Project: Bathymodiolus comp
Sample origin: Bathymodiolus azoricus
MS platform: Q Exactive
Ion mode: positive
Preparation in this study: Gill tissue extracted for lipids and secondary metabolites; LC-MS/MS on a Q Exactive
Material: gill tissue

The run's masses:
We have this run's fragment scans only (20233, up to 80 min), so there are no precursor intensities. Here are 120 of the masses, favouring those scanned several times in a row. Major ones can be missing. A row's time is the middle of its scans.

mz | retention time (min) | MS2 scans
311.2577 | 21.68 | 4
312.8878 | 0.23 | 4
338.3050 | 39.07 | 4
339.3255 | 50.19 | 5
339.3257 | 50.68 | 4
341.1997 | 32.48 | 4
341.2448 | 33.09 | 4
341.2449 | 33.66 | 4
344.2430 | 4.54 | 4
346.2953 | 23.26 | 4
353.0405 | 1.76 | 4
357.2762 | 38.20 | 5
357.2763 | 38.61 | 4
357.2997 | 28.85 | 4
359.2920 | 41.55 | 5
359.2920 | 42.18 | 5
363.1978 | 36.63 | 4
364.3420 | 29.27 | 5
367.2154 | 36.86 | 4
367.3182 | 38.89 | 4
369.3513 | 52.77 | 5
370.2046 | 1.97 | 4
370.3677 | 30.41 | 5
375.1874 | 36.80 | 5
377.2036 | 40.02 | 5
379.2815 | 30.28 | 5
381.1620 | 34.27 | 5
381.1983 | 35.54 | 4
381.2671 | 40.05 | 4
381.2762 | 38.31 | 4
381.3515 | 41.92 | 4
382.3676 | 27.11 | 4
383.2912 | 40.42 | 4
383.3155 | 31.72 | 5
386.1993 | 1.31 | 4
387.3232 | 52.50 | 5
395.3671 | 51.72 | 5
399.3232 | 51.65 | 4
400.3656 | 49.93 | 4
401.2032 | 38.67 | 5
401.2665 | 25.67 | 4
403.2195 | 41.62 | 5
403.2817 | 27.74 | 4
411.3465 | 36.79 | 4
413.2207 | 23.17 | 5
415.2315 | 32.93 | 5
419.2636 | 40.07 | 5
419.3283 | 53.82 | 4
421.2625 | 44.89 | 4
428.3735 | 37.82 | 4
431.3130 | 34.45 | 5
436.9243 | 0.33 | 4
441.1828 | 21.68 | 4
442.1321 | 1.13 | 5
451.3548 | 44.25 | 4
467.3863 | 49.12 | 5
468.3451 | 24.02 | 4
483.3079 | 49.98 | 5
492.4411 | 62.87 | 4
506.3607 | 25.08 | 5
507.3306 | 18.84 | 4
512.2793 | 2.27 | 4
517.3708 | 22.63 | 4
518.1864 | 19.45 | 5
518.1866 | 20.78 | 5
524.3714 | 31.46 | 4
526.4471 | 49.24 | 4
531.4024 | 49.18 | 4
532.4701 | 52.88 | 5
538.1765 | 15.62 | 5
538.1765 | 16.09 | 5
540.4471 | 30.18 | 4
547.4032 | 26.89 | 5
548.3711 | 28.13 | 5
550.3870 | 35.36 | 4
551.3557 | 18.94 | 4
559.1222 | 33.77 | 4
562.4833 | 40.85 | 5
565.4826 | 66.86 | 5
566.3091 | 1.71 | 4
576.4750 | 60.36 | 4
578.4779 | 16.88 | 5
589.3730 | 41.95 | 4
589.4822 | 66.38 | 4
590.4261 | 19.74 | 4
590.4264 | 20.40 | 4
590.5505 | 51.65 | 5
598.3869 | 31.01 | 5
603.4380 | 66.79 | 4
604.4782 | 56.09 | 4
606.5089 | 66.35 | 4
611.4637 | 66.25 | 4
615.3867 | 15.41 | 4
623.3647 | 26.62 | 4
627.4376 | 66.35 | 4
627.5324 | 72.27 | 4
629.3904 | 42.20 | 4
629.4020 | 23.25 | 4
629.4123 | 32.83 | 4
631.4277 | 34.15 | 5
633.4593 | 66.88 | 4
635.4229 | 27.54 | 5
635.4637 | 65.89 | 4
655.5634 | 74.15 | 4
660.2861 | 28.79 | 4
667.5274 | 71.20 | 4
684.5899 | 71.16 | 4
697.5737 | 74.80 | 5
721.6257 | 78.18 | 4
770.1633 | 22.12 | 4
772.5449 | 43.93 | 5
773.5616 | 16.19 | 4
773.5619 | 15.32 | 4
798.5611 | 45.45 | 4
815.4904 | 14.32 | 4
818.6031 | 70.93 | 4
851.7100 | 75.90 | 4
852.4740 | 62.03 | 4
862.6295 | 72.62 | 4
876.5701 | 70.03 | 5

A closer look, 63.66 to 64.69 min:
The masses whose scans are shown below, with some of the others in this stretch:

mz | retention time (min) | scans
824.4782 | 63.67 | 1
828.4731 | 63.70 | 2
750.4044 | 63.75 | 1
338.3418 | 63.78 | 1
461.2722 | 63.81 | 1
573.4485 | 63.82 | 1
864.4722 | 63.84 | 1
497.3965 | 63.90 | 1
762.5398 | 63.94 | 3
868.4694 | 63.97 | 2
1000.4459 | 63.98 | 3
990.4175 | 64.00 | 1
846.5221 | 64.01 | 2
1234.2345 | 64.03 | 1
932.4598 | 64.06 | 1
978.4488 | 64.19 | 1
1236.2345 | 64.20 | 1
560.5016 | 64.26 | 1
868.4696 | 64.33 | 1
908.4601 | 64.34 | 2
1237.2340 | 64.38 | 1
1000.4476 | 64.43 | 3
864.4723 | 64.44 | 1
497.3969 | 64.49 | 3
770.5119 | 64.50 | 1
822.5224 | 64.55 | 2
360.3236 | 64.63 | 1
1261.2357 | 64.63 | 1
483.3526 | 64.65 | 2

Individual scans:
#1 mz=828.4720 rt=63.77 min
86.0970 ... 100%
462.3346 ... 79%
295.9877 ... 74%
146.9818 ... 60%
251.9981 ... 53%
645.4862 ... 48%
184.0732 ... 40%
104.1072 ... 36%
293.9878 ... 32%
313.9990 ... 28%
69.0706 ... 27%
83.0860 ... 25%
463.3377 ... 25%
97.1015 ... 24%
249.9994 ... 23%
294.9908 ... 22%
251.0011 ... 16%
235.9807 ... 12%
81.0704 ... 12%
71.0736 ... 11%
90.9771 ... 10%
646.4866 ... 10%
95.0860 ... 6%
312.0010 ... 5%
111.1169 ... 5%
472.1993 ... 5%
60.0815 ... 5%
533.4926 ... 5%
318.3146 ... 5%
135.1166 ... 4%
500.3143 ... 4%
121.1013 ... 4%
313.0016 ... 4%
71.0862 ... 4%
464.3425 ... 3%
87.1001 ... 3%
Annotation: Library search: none. No formula scored well. Fragments with one fitting formula: 111.1169 C8H15+, 104.1072 C5H14NO+, 97.1015 C7H13+, 95.0860 C7H11+, 86.0970 C5H12N+, 83.0860 C6H11+, 81.0704 C6H9+, 69.0706 C5H9+.

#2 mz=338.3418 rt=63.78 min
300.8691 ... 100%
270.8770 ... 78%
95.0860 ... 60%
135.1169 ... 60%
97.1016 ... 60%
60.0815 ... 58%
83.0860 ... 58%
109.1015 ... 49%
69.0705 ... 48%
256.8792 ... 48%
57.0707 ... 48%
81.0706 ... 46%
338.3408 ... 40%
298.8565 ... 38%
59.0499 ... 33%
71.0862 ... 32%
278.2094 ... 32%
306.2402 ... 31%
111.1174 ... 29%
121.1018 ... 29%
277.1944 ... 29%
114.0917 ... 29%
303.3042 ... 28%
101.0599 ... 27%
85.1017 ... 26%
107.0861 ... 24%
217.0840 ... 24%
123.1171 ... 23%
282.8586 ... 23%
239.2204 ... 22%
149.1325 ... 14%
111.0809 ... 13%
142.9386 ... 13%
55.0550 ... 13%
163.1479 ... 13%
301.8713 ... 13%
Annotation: The ion is C22H44NO+.
Peak formulas, by exact mass:
m/z 338.3408 C22H44NO+ (precursor)
m/z 163.1479 C12H19+
m/z 149.1325 C11H17+
m/z 135.1169 C10H15+
m/z 123.1171 C9H15+
m/z 121.1018 C9H13+
m/z 114.0917 C6H12NO+
m/z 111.1174 C8H15+
m/z 111.0809 C7H11O+
m/z 109.1015 C8H13+
m/z 107.0861 C8H11+
m/z 97.1016 C7H13+
m/z 95.0860 C7H11+
m/z 85.1017 C6H13+
m/z 83.0860 C6H11+
m/z 81.0706 C6H9+
m/z 71.0862 C5H11+
m/z 69.0705 C5H9+
m/z 60.0815 C3H10N+
m/z 59.0499 C3H7O+
m/z 57.0707 C4H9+
m/z 55.0550 C4H7+

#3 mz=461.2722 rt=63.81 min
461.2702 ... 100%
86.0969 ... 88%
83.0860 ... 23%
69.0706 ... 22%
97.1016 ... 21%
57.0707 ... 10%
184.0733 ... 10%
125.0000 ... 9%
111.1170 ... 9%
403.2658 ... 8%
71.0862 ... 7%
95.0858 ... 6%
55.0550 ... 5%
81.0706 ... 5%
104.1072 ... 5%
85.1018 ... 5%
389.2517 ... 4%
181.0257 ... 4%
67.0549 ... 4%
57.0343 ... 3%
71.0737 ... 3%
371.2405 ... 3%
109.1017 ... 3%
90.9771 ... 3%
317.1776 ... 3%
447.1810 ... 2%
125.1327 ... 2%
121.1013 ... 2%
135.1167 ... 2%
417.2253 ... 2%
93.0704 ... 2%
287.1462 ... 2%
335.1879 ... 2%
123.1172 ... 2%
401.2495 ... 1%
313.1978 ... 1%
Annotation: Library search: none. No formula scored well. Fragments with one fitting formula: 111.1170 C8H15+, 104.1072 C5H14NO+, 97.1016 C7H13+, 95.0858 C7H11+, 86.0969 C5H12N+, 85.1018 C6H13+, 83.0860 C6H11+, 81.0706 C6H9+, 71.0862 C5H11+, 69.0706 C5H9+.

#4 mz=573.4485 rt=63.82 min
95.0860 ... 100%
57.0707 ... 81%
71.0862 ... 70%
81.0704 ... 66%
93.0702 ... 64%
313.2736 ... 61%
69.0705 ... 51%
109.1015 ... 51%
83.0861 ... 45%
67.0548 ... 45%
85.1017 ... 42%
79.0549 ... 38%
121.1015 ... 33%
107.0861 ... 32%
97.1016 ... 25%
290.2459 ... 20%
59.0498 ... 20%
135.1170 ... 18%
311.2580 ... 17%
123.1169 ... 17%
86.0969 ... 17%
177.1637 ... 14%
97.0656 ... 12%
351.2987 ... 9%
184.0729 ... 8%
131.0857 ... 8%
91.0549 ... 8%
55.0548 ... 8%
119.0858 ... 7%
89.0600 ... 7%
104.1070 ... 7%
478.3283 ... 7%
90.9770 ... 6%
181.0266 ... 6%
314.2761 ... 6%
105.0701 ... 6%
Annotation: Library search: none. No formula scored well. Fragments with one fitting formula: 135.1170 C10H15+, 131.0857 C10H11+, 123.1169 C9H15+, 121.1015 C9H13+, 119.0858 C9H11+, 109.1015 C8H13+, 107.0861 C8H11+, 105.0701 C8H9+, 104.1070 C5H14NO+, 97.1016 C7H13+, 97.0656 C6H9O+, 95.0860 C7H11+, 93.0702 C7H9+, 91.0549 C7H7+, 89.0600 C4H9O2+, 86.0969 C5H12N+, 85.1017 C6H13+, 83.0861 C6H11+, 81.0704 C6H9+, 79.0549 C6H7+, 71.0862 C5H11+, 69.0705 C5H9+, 67.0548 C5H7+, 59.0498 C3H7O+, 55.0548 C4H7+.

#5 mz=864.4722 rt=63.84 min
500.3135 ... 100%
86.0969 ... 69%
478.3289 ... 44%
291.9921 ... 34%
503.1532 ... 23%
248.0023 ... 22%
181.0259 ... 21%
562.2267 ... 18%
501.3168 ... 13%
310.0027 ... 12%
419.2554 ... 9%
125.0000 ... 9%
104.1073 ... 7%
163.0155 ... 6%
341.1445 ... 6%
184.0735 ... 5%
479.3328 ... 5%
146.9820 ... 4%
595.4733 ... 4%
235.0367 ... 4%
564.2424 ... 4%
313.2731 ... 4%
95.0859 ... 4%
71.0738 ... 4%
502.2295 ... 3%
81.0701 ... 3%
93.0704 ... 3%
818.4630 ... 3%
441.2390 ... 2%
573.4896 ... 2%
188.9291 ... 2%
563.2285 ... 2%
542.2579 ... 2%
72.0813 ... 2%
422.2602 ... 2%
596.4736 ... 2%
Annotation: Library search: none. No formula scored well. Fragments with one fitting formula: 104.1073 C5H14NO+, 86.0969 C5H12N+.

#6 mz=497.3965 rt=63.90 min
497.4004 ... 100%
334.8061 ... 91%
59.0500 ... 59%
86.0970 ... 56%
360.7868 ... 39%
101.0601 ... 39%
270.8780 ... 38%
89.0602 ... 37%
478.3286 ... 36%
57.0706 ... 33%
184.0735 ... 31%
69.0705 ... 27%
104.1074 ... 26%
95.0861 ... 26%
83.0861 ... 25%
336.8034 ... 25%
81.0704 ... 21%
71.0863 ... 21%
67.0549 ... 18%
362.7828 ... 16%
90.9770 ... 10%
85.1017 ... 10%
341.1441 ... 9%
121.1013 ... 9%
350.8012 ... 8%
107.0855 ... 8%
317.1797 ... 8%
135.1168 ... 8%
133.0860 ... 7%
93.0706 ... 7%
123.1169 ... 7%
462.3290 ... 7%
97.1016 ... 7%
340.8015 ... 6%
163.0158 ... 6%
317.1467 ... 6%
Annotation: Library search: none. No formula scored well. Fragments with one fitting formula: 135.1168 C10H15+, 133.0860 C6H13O3+, 123.1169 C9H15+, 121.1013 C9H13+, 107.0855 C8H11+, 104.1074 C5H14NO+, 101.0601 C5H9O2+, 97.1016 C7H13+, 95.0861 C7H11+, 93.0706 C7H9+, 89.0602 C4H9O2+, 86.0970 C5H12N+, 85.1017 C6H13+, 83.0861 C6H11+, 81.0704 C6H9+, 71.0863 C5H11+, 69.0705 C5H9+, 67.0549 C5H7+.

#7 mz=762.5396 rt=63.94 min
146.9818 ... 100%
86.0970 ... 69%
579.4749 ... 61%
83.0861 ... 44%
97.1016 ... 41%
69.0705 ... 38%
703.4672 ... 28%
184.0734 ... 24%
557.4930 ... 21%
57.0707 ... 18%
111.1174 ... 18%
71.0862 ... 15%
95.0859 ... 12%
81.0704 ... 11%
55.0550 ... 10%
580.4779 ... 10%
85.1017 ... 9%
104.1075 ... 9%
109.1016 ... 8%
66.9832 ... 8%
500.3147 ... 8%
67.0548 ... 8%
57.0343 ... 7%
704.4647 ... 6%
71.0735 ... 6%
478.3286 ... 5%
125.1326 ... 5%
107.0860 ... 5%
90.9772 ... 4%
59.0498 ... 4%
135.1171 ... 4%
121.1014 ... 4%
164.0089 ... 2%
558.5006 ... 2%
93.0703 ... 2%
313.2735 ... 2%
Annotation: Likely formula C42H78NO7P ([M+Na]+, ion C42H78NNaO7P+).
Peak formulas, by exact mass:
m/z 704.4647 C38H68NNaO7P+ (loss of C4H10)
m/z 703.4672 C39H69NaO7P+ (loss of C3H9N)
m/z 500.3147 C26H47NO6P+
m/z 478.3286 C22H50NNaO6P+
m/z 146.9818 C2H5NaO4P+
m/z 135.1171 C10H15+
m/z 125.1326 C9H17+
m/z 111.1174 C8H15+
m/z 109.1016 C8H13+
m/z 107.0860 C8H11+
m/z 104.1075 C5H14NO+
m/z 97.1016 C7H13+
m/z 95.0859 C7H11+
m/z 86.0970 C5H12N+
m/z 85.1017 C6H13+
m/z 83.0861 C6H11+
m/z 81.0704 C6H9+
m/z 71.0862 C5H11+
m/z 69.0705 C5H9+
m/z 67.0548 C5H7+
m/z 59.0498 C3H7O+
m/z 57.0707 C4H9+
m/z 57.0343 C3H5O+
m/z 55.0550 C4H7+

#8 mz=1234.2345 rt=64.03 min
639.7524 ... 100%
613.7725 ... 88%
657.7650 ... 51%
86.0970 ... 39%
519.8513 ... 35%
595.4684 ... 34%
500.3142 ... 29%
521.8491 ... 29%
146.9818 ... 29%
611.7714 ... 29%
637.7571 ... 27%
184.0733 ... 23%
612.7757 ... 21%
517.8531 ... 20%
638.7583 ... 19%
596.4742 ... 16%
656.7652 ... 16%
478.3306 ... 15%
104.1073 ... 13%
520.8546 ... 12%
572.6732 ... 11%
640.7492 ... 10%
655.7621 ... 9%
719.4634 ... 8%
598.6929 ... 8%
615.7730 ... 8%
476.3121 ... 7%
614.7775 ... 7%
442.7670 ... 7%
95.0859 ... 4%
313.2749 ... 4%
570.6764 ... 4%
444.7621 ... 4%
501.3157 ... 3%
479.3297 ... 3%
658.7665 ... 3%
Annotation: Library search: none. No formula scored well. Fragments with one fitting formula: 104.1073 C5H14NO+, 86.0970 C5H12N+.

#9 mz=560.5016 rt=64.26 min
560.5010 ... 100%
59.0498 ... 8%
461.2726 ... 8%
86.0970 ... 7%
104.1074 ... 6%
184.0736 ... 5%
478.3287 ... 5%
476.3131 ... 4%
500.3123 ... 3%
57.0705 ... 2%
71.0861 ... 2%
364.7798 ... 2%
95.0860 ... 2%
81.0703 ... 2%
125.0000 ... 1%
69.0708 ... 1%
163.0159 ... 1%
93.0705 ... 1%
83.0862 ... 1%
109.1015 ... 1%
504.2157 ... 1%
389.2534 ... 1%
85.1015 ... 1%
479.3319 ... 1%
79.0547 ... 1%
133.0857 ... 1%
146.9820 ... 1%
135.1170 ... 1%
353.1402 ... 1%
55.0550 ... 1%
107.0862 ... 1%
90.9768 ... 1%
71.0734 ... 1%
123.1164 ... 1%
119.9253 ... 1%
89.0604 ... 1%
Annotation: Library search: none. No formula scored well. Fragments with one fitting formula: 135.1170 C10H15+, 109.1015 C8H13+, 107.0862 C8H11+, 104.1074 C5H14NO+, 95.0860 C7H11+, 93.0705 C7H9+, 89.0604 C4H9O2+, 86.0970 C5H12N+, 85.1015 C6H13+, 83.0862 C6H11+, 81.0703 C6H9+, 79.0547 C6H7+, 71.0861 C5H11+, 59.0498 C3H7O+, 57.0705 C4H9+.

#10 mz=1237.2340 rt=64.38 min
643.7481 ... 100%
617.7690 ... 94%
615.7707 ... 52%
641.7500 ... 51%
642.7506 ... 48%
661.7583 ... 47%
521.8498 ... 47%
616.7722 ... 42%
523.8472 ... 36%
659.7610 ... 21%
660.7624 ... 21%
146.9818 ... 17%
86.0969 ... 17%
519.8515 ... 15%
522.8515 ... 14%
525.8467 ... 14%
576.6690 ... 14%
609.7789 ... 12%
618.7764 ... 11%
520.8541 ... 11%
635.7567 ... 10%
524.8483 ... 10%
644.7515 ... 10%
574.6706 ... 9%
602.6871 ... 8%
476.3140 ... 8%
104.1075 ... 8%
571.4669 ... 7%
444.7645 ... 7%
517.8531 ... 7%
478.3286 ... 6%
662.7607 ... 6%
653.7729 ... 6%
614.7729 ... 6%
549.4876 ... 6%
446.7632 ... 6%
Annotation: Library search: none. No formula scored well. Fragments with one fitting formula: 104.1075 C5H14NO+, 86.0969 C5H12N+.

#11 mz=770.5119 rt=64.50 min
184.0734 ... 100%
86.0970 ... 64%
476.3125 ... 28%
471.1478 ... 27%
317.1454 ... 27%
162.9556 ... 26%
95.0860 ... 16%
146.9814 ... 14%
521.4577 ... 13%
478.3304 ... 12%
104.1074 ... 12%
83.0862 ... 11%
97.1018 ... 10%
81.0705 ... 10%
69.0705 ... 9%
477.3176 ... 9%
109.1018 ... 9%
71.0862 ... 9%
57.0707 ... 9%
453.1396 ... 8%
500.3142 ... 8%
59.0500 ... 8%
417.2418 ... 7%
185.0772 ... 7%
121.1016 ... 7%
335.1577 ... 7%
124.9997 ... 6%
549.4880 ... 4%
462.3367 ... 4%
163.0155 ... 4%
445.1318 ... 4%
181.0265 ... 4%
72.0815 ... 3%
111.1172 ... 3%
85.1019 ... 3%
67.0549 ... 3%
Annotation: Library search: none. No formula scored well. Fragments with one fitting formula: 121.1016 C9H13+, 109.1018 C8H13+, 104.1074 C5H14NO+, 97.1018 C7H13+, 95.0860 C7H11+, 86.0970 C5H12N+, 83.0862 C6H11+, 81.0705 C6H9+, 71.0862 C5H11+, 69.0705 C5H9+.

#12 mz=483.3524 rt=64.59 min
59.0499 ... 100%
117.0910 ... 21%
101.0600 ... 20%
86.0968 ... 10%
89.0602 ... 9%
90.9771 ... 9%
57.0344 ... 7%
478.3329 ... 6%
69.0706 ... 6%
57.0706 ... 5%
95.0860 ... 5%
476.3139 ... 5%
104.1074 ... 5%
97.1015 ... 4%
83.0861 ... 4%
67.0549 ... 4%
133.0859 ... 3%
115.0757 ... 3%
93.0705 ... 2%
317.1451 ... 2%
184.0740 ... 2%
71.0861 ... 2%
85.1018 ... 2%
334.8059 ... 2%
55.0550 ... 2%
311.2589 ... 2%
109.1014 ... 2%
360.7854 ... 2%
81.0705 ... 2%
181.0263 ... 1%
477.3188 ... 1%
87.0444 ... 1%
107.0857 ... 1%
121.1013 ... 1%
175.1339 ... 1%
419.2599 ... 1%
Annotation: Likely PPG (8), CC(O)COC(C)COC(C)COC(C)COC(C)COC(C)COC(C)COC(C)CO or a close isomer (C24H50O9, [M+H]+). Likely class: Organooxygen compounds.
Ranked candidates for C24H50O9 [M+H]+:
PPG (8), CC(O)COC(C)COC(C)COC(C)COC(C)COC(C)COC(C)COC(C)CO 0.13
CC(O)COC(C)COC(C)COC(C)COCC(C)OCC(C)OCC(C)OCC(C)O 0.08
not listed 0.79
Peak formulas, by exact mass:
m/z 117.0910 C6H13O2+
m/z 101.0600 C5H9O2+
m/z 97.1015 C7H13+
m/z 95.0860 C7H11+
m/z 89.0602 C4H9O2+
m/z 69.0706 C5H9+
m/z 59.0499 C3H7O+
m/z 57.0706 C4H9+
m/z 57.0344 C3H5O+

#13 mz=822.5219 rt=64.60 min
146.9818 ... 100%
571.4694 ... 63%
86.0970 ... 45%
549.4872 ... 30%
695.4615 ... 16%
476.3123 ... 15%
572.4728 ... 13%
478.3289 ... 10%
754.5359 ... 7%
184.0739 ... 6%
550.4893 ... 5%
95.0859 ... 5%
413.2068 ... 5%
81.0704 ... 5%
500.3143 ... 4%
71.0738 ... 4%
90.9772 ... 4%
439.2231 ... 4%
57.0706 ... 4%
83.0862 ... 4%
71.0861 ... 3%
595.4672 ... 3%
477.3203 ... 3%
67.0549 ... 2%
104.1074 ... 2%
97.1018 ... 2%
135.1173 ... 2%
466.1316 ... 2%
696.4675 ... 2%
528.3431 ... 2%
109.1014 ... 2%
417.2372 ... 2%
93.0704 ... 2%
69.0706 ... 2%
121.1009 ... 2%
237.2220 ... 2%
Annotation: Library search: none. No formula scored well. Fragments with one fitting formula: 95.0859 C7H11+, 86.0970 C5H12N+.

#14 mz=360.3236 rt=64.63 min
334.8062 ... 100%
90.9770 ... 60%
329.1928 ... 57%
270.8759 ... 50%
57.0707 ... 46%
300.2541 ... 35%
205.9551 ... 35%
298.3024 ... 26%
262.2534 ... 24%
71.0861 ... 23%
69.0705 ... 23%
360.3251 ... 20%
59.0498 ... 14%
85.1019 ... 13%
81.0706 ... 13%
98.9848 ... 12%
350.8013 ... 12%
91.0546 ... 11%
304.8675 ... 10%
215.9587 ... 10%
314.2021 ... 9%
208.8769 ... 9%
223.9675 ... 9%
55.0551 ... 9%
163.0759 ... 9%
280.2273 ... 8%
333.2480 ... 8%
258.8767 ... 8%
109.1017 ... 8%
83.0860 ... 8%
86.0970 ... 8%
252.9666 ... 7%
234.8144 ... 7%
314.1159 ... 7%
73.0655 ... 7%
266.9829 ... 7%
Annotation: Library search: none. No formula scored well. Fragments with one fitting formula: 109.1017 C8H13+, 91.0546 C7H7+, 86.0970 C5H12N+, 85.1019 C6H13+, 83.0860 C6H11+, 81.0706 C6H9+, 73.0655 C4H9O+, 71.0861 C5H11+, 69.0705 C5H9+, 59.0498 C3H7O+.

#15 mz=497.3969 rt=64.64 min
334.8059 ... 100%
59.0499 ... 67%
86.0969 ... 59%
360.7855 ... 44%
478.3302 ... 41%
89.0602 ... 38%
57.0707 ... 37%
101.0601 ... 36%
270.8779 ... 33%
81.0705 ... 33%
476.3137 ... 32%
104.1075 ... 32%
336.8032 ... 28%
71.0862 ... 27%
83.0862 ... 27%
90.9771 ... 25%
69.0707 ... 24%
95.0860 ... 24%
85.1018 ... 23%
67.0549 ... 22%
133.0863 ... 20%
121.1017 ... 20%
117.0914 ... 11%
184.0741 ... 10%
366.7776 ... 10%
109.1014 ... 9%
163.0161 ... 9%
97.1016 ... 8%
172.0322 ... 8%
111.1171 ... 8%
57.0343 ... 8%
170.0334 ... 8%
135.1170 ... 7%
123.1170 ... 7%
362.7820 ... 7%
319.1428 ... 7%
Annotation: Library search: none. No formula scored well. Fragments with one fitting formula: 135.1170 C10H15+, 133.0863 C6H13O3+, 123.1170 C9H15+, 121.1017 C9H13+, 117.0914 C6H13O2+, 111.1171 C8H15+, 109.1014 C8H13+, 104.1075 C5H14NO+, 101.0601 C5H9O2+, 97.1016 C7H13+, 95.0860 C7H11+, 89.0602 C4H9O2+, 86.0969 C5H12N+, 85.1018 C6H13+, 83.0862 C6H11+, 81.0705 C6H9+, 71.0862 C5H11+, 69.0707 C5H9+, 67.0549 C5H7+, 59.0499 C3H7O+.

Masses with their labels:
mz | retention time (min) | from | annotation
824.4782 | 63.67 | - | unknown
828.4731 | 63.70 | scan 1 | unknown
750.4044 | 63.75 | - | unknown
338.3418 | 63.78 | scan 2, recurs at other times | C22H44NO+ (perhaps background, or a peak's tail)
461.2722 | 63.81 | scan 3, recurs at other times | unknown (perhaps background, or a peak's tail)
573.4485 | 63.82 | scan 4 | unknown
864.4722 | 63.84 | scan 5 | unknown
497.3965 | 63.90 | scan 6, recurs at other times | unknown (perhaps background, or a peak's tail)
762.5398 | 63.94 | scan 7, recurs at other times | probably C42H78NO7P [M+Na]+ (perhaps background, or a peak's tail)
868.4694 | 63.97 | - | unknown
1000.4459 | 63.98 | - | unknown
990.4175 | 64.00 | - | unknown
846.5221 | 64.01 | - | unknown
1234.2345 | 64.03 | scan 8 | unknown
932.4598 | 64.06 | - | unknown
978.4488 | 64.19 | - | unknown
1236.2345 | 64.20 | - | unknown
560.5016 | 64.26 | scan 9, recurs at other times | unknown (perhaps background, or a peak's tail)
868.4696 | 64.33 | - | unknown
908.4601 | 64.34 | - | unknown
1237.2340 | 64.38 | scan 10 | unknown
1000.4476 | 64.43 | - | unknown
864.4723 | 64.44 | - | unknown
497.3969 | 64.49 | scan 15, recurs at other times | unknown (perhaps background, or a peak's tail)
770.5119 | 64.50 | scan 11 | unknown
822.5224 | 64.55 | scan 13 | unknown
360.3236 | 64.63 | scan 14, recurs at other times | unknown (perhaps background, or a peak's tail)
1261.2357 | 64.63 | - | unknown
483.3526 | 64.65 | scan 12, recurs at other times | likely PPG (8) or an isomer, C24H50O9 [M+H]+, usually a lab contaminant (perhaps background, or a peak's tail)